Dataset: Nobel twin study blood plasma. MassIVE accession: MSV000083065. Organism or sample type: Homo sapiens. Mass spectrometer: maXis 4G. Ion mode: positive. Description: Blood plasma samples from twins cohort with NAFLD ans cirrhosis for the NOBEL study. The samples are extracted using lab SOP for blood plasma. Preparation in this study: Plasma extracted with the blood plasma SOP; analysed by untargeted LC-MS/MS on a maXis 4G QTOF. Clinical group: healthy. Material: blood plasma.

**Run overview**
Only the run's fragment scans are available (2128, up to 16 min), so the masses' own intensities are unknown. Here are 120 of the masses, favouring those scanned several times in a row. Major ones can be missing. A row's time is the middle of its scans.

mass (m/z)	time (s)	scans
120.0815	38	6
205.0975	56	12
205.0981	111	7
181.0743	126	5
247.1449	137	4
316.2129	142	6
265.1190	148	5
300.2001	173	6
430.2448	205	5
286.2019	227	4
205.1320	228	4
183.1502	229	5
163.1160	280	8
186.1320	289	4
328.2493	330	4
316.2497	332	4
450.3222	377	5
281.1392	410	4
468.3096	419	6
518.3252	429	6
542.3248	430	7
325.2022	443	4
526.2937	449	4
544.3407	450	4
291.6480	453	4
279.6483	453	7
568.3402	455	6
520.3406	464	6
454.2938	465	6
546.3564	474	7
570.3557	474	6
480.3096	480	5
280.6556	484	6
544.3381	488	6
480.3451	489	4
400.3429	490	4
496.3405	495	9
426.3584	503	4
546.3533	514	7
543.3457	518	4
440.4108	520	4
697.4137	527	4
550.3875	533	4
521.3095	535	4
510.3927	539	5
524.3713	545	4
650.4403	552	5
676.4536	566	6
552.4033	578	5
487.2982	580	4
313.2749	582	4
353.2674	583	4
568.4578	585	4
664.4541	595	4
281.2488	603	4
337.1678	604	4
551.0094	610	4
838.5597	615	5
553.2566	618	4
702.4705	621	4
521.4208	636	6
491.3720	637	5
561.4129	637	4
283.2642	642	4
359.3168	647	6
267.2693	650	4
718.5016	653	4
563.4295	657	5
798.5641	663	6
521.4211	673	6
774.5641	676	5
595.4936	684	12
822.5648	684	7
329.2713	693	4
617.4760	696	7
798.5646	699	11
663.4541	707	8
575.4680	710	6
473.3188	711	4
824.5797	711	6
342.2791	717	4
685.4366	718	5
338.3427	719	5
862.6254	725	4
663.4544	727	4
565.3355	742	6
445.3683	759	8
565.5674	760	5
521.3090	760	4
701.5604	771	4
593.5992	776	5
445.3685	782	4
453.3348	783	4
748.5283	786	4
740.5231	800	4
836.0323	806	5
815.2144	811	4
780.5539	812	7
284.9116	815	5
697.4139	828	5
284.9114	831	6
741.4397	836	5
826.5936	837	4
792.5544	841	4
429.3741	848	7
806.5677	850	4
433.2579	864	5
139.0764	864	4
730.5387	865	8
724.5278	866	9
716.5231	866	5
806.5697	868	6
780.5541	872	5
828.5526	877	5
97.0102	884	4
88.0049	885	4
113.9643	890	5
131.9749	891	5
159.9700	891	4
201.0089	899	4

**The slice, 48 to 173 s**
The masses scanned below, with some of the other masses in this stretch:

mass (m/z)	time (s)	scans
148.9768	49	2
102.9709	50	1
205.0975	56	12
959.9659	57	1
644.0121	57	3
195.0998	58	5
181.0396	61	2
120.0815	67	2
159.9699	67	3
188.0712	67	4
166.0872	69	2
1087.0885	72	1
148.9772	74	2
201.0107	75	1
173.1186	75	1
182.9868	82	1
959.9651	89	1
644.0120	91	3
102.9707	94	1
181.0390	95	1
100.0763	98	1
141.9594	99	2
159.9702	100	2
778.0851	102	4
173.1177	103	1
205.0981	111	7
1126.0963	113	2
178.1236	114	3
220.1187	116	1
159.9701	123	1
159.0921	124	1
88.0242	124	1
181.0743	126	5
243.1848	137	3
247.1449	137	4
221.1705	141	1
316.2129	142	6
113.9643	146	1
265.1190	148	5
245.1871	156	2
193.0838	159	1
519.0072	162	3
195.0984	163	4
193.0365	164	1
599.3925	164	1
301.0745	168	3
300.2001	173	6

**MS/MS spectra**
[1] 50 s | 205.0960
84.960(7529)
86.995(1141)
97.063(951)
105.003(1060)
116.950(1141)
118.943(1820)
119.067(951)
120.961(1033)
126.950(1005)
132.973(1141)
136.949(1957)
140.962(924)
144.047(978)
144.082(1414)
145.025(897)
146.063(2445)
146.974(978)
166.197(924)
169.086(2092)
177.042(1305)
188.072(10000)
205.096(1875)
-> Ion formula C11H13N2O2+; adduct and structure open. A better scan would help confirm this. Some main peaks are unassigned, so the spectrum may be mixed.

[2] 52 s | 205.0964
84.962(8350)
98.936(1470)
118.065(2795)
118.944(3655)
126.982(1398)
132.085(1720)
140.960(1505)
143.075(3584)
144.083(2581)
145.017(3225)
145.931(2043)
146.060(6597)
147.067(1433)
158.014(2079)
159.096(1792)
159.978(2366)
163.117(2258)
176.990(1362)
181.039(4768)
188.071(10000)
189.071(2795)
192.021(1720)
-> Best ion formula, uncertain: C11H13N2O2+. Some main peaks are unassigned, so the spectrum may be mixed.

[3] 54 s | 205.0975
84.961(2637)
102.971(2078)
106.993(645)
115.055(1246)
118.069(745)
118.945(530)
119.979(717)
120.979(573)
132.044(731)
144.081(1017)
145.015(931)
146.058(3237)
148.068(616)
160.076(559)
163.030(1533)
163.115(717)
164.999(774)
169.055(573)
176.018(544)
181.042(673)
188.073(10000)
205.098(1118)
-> Ion C11H13N2O2+, likely [M+H]+ of C11H12N2O2; structure open.

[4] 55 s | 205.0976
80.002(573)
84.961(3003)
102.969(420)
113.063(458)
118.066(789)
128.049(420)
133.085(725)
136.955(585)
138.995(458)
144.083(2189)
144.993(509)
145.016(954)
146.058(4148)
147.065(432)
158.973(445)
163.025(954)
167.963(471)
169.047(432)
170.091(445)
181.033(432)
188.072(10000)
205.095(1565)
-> [M+H]+ of C11H12N2O2; best candidate, uncertain: 2-(1H-indol-3-ylmethylamino)acetic acid, O=C(O)CNCc1c[nH]c2ccccc12. Estimated probability 0.60.
Chance of each structure for C11H12N2O2 [M+H]+:
2-(1H-indol-3-ylmethylamino)acetic acid, O=C(O)CNCc1c[nH]c2ccccc12: 60%
Tryptophan, NC(Cc1c[nH]c2ccccc12)C(=O)O: 12%
something else: 28%
Annotated peaks:
188.072 C11H10NO2+ (loss of NH3)
128.049 C9H6N+ (loss of C2H7NO2)
118.066 C8H8N+ (loss of C3H5NO2)

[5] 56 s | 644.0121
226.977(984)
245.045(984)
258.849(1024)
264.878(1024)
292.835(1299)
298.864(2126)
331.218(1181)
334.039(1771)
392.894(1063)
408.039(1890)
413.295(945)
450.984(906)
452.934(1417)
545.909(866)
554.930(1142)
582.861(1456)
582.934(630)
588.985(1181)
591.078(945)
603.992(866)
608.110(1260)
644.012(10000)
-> Reads as inorganic or metal-containing ion. Estimated probability 0.65.

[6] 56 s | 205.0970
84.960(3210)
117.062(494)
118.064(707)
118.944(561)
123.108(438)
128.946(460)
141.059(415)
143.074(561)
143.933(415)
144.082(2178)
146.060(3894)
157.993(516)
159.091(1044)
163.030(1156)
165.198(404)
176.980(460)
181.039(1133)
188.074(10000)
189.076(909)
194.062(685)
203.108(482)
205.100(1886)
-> Ion C11H13N2O2+, likely [M+H]+ of C11H12N2O2; structure open.

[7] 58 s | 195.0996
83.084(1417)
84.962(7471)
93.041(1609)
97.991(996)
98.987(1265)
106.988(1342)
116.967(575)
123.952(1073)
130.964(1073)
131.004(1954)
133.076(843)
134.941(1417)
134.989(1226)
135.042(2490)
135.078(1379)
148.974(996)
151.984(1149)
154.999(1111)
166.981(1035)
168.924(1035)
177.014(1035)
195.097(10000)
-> Losses from the precursor: C2H4O2 to 135.078. Low-mass fragments fit 133.076 C8H9N2+. No confident formula. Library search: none.

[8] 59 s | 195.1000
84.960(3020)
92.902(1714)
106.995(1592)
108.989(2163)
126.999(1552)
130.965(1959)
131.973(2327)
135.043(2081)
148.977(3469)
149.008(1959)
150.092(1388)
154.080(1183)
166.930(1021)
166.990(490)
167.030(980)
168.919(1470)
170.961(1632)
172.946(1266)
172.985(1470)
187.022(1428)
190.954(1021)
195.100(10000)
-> Best ion formula, uncertain: C9H16NaO3+. Another ion of the same compound would help confirm this. Some main peaks are unassigned, so the spectrum may be mixed.

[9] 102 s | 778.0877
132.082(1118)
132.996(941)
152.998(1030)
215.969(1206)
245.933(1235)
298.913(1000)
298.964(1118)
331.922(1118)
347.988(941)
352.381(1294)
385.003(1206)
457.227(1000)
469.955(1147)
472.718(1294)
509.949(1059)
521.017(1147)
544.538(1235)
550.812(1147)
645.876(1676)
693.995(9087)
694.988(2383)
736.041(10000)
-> Losses from the precursor: C3H6 to 736.041. Low-mass fragments fit 132.082 C9H10N+. No confident formula. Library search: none.

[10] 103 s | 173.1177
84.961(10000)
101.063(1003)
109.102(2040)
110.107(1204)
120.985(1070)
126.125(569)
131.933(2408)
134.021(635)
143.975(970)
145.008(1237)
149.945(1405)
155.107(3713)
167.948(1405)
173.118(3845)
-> Best ion formula, uncertain: C9H17O3+. A better scan would help confirm this. Some main peaks are unassigned, so the spectrum may be mixed.

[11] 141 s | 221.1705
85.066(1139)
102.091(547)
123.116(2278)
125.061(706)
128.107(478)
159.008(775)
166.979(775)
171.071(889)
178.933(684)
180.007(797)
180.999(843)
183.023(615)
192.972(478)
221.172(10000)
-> No confident formula. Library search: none.

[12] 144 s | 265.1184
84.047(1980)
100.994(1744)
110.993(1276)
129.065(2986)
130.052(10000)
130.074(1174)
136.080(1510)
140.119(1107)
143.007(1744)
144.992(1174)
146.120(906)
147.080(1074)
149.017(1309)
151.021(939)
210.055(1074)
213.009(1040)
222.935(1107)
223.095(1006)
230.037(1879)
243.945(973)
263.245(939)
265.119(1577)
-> Ion formula C13H17N2O4+; adduct and structure open.

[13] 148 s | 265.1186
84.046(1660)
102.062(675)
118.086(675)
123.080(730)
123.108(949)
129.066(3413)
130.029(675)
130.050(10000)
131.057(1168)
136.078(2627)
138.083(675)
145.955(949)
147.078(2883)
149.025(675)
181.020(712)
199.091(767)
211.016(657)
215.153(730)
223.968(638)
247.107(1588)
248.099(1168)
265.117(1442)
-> [M+H]+ of C13H16N2O4; best candidate, uncertain: Phenylacetylglutamine, NC(=O)CCC(NC(=O)Cc1ccccc1)C(=O)O. Estimated probability 0.58.
Chance of each structure for C13H16N2O4 [M+H]+:
Phenylacetylglutamine, NC(=O)CCC(NC(=O)Cc1ccccc1)C(=O)O: 58%
something else: 42%
Annotated peaks:
265.117 precursor
149.025 C8H5O3+
147.078 C5H11N2O3+
130.050 C5H8NO3+
129.066 C5H9N2O2+
123.080 C8H11O+

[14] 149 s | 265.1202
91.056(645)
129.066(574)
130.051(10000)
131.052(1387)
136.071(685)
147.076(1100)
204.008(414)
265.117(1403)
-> Likely Phenylacetylglutamine, NC(=O)CCC(NC(=O)Cc1ccccc1)C(=O)O (C13H16N2O4, [M+H]+). Estimated probability 0.89. Likely class: Carboxylic acids and derivatives.
Chance of each structure for C13H16N2O4 [M+H]+:
Phenylacetylglutamine, NC(=O)CCC(NC(=O)Cc1ccccc1)C(=O)O: 89%
something else: 11%
Annotated peaks:
265.117 precursor
130.051 C5H8NO3+ (*C(CCC(N)=O)C(=O)O)
129.066 C5H9N2O2+

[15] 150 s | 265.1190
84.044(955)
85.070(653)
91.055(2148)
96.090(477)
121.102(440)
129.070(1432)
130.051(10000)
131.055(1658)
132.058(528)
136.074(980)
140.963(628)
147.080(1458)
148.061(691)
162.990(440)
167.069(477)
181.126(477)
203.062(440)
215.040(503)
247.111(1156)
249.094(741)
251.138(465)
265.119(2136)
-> [M+H]+ of C13H16N2O4; best candidate, uncertain: Phenylacetylglutamine, NC(=O)CCC(NC(=O)Cc1ccccc1)C(=O)O. A better scan would help confirm this. Estimated probability 0.52.
Chance of each structure for C13H16N2O4 [M+H]+:
Phenylacetylglutamine, NC(=O)CCC(NC(=O)Cc1ccccc1)C(=O)O: 52%
something else: 48%
Annotated peaks:
265.119 precursor
148.061 C5H10NO4+
130.051 C5H8NO3+
129.070 C10H9+
121.102 C9H13+
91.055 C7H7+
84.044 C4H6NO+

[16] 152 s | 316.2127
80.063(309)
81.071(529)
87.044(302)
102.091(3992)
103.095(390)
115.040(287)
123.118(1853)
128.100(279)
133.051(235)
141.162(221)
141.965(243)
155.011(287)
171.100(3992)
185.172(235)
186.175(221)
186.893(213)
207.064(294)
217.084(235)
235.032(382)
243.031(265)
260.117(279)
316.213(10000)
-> Ion C16H30NO5+, likely [M+H]+ of C16H29NO5; structure open. A better scan would help confirm this. Estimated probability 0.74.
Chance of each structure for C16H29NO5 [M+H]+:
COC(=O)CCC(=O)OCCN1C(C)(C)CC(O)CC1(C)C: 11%
something else: 89%
Annotated peaks:
316.213 precursor
133.051 C5H9O4+
123.118 C9H15+
115.040 C5H7O3+
102.091 C5H12NO+
87.044 C4H7O2+
81.071 C6H9+

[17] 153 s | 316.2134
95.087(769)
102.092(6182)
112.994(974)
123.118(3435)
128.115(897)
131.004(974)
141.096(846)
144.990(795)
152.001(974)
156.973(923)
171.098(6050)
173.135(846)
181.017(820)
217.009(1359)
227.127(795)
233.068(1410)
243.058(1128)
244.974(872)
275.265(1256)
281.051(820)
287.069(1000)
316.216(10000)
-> Low-mass fragments fit 123.118 C9H15+, 102.092 C5H12NO+, 95.087 C7H11+. No confident formula. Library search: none.

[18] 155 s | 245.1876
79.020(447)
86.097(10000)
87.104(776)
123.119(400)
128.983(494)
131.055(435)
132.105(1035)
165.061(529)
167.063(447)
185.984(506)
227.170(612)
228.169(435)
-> Tentatively Leucylleucine, CC(C)CC(N)C(=O)NC(CC(C)C)C(=O)O or a related isomer (C12H24N2O3, [M+H]+). Estimated probability 0.51. Likely class: Carboxylic acids and derivatives. A better scan would help confirm this.
Chance of each structure for C12H24N2O3 [M+H]+:
Leucylleucine, CC(C)CC(N)C(=O)NC(CC(C)C)C(=O)O: 10%
H-Leu-Ile-OH, CCC(C)C(NC(=O)C(N)CC(C)C)C(=O)O: 7%
something else: 83%
Annotated peaks:
86.097 C5H12N+

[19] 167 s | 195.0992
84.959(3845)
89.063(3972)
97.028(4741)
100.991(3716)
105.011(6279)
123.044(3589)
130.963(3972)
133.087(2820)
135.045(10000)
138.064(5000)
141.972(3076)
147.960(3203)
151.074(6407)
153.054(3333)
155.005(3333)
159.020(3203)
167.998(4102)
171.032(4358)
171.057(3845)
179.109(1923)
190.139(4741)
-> Losses from the precursor: C3H6 to 153.054. Low-mass fragments fit 133.087 C6H13O3+. No confident formula. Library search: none.

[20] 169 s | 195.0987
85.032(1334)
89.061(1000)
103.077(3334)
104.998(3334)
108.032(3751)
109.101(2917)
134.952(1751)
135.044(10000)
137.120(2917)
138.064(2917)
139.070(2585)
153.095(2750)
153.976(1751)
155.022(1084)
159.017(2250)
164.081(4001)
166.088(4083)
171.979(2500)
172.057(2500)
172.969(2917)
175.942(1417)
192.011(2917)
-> Low-mass fragments fit 109.101 C8H13+, 103.077 C5H11O2+, 89.061 C4H9O2+. No confident formula. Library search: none.

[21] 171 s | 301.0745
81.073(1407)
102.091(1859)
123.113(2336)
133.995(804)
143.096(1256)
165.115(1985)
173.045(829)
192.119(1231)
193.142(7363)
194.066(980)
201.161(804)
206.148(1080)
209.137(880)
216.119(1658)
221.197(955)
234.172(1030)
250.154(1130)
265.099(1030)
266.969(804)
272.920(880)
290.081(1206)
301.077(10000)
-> Losses from the precursor: HCl to 265.099. No confident formula. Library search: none.

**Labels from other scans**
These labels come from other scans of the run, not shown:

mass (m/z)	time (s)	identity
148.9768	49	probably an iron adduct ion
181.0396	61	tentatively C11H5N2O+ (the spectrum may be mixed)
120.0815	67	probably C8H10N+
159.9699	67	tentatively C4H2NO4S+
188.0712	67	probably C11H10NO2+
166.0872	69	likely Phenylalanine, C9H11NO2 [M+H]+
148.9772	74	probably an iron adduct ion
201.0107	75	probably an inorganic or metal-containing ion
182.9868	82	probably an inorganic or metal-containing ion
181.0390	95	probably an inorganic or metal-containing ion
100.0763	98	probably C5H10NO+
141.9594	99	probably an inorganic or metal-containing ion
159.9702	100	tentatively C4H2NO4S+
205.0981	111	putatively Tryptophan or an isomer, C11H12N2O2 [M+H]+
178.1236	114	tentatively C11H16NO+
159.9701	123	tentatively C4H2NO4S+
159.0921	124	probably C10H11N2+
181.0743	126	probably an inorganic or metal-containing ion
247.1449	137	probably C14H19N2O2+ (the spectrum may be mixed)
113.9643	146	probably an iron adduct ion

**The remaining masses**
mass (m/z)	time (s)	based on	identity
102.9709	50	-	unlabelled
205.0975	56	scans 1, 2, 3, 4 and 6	tentatively 2-(1H-indol-3-ylmethylamino)acetic acid, C11H12N2O2 [M+H]+
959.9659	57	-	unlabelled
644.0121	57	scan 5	probably an inorganic or metal-containing ion
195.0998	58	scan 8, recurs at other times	tentatively C9H16NaO3+ (the spectrum may be mixed) (perhaps background, or a peak's tail)
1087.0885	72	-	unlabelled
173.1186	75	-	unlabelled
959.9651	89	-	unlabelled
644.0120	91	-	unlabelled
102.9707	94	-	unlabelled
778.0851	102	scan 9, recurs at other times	unlabelled (perhaps background, or a peak's tail)
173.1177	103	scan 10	tentatively C9H17O3+ (the spectrum may be mixed)
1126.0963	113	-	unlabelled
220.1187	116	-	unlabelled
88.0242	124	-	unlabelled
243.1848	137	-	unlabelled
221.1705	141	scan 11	unlabelled
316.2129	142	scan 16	probably C16H29NO5 [M+H]+
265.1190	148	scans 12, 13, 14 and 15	likely Phenylacetylglutamine, C13H16N2O4 [M+H]+
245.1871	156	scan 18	tentatively Leucylleucine or an isomer, C12H24N2O3 [M+H]+
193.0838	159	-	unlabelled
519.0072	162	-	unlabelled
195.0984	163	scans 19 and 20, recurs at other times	unlabelled (perhaps background, or a peak's tail)
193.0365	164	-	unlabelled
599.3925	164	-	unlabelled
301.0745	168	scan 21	unlabelled
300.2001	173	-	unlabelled